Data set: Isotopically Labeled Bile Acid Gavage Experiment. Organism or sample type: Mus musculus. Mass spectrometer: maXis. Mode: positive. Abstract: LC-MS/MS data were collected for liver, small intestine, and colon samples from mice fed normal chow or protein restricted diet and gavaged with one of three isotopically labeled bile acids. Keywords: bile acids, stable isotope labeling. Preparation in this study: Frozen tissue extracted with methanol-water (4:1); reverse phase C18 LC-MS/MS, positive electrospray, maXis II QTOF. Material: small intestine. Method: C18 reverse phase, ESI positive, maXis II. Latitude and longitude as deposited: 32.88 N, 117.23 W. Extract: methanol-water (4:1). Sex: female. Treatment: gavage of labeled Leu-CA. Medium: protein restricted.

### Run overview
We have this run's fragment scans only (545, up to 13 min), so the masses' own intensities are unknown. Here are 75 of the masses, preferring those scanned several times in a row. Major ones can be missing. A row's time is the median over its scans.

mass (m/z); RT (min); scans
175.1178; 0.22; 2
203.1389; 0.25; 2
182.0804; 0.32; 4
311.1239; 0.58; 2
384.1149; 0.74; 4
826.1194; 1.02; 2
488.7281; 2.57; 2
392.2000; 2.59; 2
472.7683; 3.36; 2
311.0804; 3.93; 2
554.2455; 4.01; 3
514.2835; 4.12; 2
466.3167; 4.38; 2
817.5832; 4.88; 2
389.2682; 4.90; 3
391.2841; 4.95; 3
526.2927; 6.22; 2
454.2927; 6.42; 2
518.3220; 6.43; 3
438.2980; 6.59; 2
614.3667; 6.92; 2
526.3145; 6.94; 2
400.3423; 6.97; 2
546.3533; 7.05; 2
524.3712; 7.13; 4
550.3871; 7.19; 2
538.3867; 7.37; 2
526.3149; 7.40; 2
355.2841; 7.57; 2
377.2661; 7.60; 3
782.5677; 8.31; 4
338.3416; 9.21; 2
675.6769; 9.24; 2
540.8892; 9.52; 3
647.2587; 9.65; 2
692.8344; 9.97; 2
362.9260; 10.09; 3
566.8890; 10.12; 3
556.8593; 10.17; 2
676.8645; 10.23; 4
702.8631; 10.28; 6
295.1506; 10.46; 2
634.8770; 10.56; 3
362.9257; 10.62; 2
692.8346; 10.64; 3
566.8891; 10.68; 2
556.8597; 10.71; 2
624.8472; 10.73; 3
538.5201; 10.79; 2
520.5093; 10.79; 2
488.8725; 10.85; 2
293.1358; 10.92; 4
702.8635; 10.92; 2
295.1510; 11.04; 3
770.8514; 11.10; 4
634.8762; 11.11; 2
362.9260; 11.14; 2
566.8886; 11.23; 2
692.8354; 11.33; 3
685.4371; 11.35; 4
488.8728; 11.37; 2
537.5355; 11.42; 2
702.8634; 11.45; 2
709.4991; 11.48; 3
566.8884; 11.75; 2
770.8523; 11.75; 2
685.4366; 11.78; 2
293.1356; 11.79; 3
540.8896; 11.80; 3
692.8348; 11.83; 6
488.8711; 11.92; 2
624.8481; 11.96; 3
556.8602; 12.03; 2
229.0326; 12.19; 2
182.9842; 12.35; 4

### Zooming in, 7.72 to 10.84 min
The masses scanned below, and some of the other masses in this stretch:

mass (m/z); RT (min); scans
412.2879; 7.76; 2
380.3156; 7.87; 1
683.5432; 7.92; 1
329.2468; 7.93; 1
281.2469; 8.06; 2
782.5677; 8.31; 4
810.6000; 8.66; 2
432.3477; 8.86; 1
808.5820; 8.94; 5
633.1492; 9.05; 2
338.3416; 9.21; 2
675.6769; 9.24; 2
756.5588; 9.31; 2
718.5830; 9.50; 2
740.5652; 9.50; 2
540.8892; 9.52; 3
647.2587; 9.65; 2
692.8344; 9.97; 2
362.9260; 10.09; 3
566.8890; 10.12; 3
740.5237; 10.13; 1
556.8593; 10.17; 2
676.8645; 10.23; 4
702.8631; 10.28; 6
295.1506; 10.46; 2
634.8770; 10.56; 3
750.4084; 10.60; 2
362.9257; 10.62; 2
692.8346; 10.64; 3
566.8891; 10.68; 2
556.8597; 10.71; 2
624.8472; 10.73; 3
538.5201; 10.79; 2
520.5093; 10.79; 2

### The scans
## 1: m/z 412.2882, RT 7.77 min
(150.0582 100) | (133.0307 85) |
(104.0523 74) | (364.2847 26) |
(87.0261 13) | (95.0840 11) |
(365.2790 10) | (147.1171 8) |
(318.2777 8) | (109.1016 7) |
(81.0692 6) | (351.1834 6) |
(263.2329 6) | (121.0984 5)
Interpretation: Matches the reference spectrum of FA 18:2 amide of methionine: C23H41NO3S, ion [M+H]+. (N-acyl amide).
Assigned peaks:
  81.0692: C6H9+
  87.0261: C4H7S+
  95.0840: C7H11+
  104.0523: C4H10NS+
  133.0307: C5H9O2S+
  150.0582: C5H12NO2S+
  318.2777: C21H36NO+ loss of C2H6O2S

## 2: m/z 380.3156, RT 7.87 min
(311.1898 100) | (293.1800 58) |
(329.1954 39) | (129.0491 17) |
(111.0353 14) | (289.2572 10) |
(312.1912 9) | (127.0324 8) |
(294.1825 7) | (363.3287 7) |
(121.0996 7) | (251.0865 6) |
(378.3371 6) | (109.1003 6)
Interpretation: Ion formula probably C23H42NO3+. Much of the strong signal is not assigned to this ion.

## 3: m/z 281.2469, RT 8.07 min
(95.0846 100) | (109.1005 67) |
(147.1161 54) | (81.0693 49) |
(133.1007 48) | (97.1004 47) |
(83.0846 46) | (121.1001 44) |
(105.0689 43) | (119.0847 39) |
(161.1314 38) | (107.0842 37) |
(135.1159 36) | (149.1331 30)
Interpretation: Composition C18H33O2+; not identified further. Class: Fatty Acyls.
Assigned peaks:
  81.0693: C6H9+
  83.0846: C6H11+
  95.0846: C7H11+
  97.1004: C7H13+
  105.0689: C8H9+
  107.0842: C8H11+
  109.1005: C8H13+
  119.0847: C9H11+
  121.1001: C9H13+
  133.1007: C10H13+
  135.1159: C10H15+
  147.1161: C11H15+

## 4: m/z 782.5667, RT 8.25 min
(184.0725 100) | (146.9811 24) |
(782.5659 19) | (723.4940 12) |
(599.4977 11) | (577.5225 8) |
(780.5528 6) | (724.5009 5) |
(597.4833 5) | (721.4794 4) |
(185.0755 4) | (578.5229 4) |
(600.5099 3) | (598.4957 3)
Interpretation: Composition C42H82NNaO8P+; not identified further. Class: Glycerophospholipids.
Assigned peaks:
  146.9811: C2H5NaO4P+
  782.5659: C42H82NNaO8P+ (precursor)

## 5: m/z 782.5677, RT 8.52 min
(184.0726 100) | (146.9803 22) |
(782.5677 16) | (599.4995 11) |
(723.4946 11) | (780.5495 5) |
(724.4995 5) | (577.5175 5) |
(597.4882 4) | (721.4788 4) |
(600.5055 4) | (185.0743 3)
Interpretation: Composition C42H82NNaO8P+; not identified further. Class: Glycerophospholipids.
Assigned peaks:
  146.9803: C2H5NaO4P+
  782.5677: C42H82NNaO8P+ (precursor)

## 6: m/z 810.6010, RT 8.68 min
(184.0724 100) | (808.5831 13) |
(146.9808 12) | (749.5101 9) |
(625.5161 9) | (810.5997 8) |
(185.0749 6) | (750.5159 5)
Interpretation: C46H85NO8P+; most likely C46H84NO8P as [M+H]+. No structure assigned. Class: Glycerophospholipids.
Assigned peaks:
  184.0724: C5H15NO4P+
  625.5161: C41H69O4+
  810.5997: C46H85NO8P+ (precursor)

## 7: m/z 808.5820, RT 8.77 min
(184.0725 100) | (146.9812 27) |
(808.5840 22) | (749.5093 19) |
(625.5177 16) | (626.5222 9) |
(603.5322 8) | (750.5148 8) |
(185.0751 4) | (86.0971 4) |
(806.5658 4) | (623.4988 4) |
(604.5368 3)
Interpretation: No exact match. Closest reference: PC 36:1 ([M+Na]+ 810.5983), shifted by -2.0157 (-H2). Ion C44H84NNaO8P+, neutral C44H84NO8P. The scaffold is a hypothesis.
Assigned peaks:
  146.9812: C2H5NaO4P+
  603.5322: C39H71O4+
  625.5177: C41H69O4+
  808.5840: C44H84NNaO8P+ (precursor)

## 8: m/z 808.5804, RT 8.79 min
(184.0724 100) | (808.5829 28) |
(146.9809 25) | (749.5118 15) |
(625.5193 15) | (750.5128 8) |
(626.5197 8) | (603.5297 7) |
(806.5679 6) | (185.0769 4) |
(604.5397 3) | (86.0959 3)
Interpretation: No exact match. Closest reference: PC 36:1 ([M+Na]+ 810.5983), shifted by -2.0157 (-H2). That gives C44H84NO8P ([M+Na]+). The link is tentative.
Assigned peaks:
  146.9809: C2H5NaO4P+
  626.5197: C35H74NNaO4P+
  808.5829: C44H84NNaO8P+ (precursor)

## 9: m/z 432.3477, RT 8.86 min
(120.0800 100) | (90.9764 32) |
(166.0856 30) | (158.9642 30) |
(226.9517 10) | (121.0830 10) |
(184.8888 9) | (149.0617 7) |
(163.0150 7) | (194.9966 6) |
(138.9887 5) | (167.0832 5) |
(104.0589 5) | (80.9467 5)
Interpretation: [M+H]+ of C27H45NO3; probably N-Stearoyl phenylalanine, CCCCCCCCCCCCCCCCCC(=O)NC(Cc1ccccc1)C(=O)O or a near isomer. Class: Carboxylic acids and derivatives. A better scan would help confirm this.
Assigned peaks:
  120.0800: C8H10N+
  166.0856: C9H12NO2+

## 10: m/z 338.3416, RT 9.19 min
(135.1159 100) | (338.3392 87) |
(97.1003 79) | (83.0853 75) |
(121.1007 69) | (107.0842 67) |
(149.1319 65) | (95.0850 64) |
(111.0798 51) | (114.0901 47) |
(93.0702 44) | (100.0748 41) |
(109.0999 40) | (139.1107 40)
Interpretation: Composition C22H44NO+; not identified further. Class: Fatty Acyls.
Assigned peaks:
  83.0853: C6H11+
  93.0702: C7H9+
  95.0850: C7H11+
  97.1003: C7H13+
  100.0748: C5H10NO+
  107.0842: C8H11+
  109.0999: C8H13+
  111.0798: C7H11O+
  114.0901: C6H12NO+
  121.1007: C9H13+
  135.1159: C10H15+
  139.1107: C9H15O+
  149.1319: C11H17+
  338.3392: C22H44NO+ (precursor)

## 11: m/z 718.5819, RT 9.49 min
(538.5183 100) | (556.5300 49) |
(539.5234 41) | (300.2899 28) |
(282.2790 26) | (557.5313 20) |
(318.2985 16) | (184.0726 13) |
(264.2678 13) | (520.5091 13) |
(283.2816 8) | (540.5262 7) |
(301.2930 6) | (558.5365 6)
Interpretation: Probably HexCer 34:0;O3, C40H79NO9, as [M+H]+. A better scan would help confirm this.
Assigned peaks:
  264.2678: C18H34N+
  318.2985: C18H40NO3+
  538.5183: C34H68NO3+

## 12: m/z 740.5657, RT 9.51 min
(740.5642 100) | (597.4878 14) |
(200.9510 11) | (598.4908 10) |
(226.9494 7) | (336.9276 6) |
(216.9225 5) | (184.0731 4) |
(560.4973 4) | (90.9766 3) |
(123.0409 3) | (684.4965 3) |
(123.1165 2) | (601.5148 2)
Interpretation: Comes out with scan 11, and together they fit one molecule, C40H79NO9, as [M+H]+ there and [M+Na]+ here. Lipid HexCer 34:0;O3 (C40H79NO9, [M+Na]+); chains and positions are not fixed. Another ion of the same compound would help confirm this.
Assigned peaks:
  123.0409: C5H8NaO2+
  123.1165: C9H15+
  560.4973: C34H67NNaO3+
  684.4965: C36H71NNaO9+ loss of C4H8
  740.5642: C40H79NNaO9+ (precursor)

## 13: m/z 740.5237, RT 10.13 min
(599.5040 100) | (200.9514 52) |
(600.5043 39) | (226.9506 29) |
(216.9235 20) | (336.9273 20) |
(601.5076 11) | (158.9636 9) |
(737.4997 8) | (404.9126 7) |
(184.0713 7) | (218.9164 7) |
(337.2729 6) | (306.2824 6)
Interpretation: Composition C41H75NO8P+; not identified further.

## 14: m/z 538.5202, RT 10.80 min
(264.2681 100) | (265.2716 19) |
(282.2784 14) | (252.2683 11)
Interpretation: The fragments point to ceramide: Cer 18:1;O2/16:0, C34H67NO3, [M+H]+.
Assigned peaks:
  252.2683: C17H34N+
  264.2681: C18H34N+
  282.2784: C18H36NO+

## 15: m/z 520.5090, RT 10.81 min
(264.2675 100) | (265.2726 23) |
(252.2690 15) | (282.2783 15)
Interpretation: Elutes with scan 14, and the two masses fit one molecule, C34H67NO3, as [M+H]+ there and [M+H-H2O]+ here. The fragments point to ceramide: Cer 18:1;O2/16:0, C34H67NO3, [M+H-H2O]+.
Assigned peaks:
  264.2675: C18H34N+
  282.2783: C18H36NO+

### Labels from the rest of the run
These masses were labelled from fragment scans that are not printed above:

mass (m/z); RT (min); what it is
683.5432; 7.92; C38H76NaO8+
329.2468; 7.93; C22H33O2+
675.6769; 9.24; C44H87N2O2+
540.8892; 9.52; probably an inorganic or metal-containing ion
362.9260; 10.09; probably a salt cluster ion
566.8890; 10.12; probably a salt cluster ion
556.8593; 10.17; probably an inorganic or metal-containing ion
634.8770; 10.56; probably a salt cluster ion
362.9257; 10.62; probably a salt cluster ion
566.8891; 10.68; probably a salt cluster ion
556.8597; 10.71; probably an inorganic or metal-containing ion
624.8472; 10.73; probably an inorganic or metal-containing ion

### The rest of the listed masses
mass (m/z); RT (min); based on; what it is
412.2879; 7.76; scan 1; putatively FA 18:2 amide of methionine, C23H41NO3S [M+H]+
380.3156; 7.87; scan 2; tentatively C23H42NO3+ (the spectrum may be mixed)
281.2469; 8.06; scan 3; C18H33O2+
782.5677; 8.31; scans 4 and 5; C42H82NNaO8P+
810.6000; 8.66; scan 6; probably C46H84NO8P [M+H]+
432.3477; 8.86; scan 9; likely N-Stearoyl phenylalanine or an isomer, C27H45NO3 [M+H]+
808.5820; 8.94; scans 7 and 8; probably C44H84NO8P [M+Na]+
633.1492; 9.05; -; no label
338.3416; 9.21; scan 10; C22H44NO+
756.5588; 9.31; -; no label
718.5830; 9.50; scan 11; likely HexCer 34:0;O3, C40H79NO9 [M+H]+
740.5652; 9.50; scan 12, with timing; probably [M+Na]+ of the molecule that gives 718.5830 (likely HexCer 34:0;O3)
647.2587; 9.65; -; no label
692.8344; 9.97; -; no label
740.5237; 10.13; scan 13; probably C41H75NO8P+
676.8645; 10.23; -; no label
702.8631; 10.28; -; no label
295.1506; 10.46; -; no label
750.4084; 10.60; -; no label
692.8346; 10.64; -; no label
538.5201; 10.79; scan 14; Cer 18:1;O2/16:0, C34H67NO3 [M+H]+
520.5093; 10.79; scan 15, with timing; probably [M+H-H2O]+ of the molecule that gives 538.5201 (Cer 18:1;O2/16:0)

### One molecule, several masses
- At 9.50 min, 2 masses probably come from one molecule, likely HexCer 34:0;O3 (C40H79NO9): 718.5830 [M+H]+ and 740.5652 [M+Na]+.
- At 10.79 min, 2 masses probably come from one molecule, Cer 18:1;O2/16:0 (C34H67NO3): 538.5201 [M+H]+ and 520.5093 [M+H-H2O]+.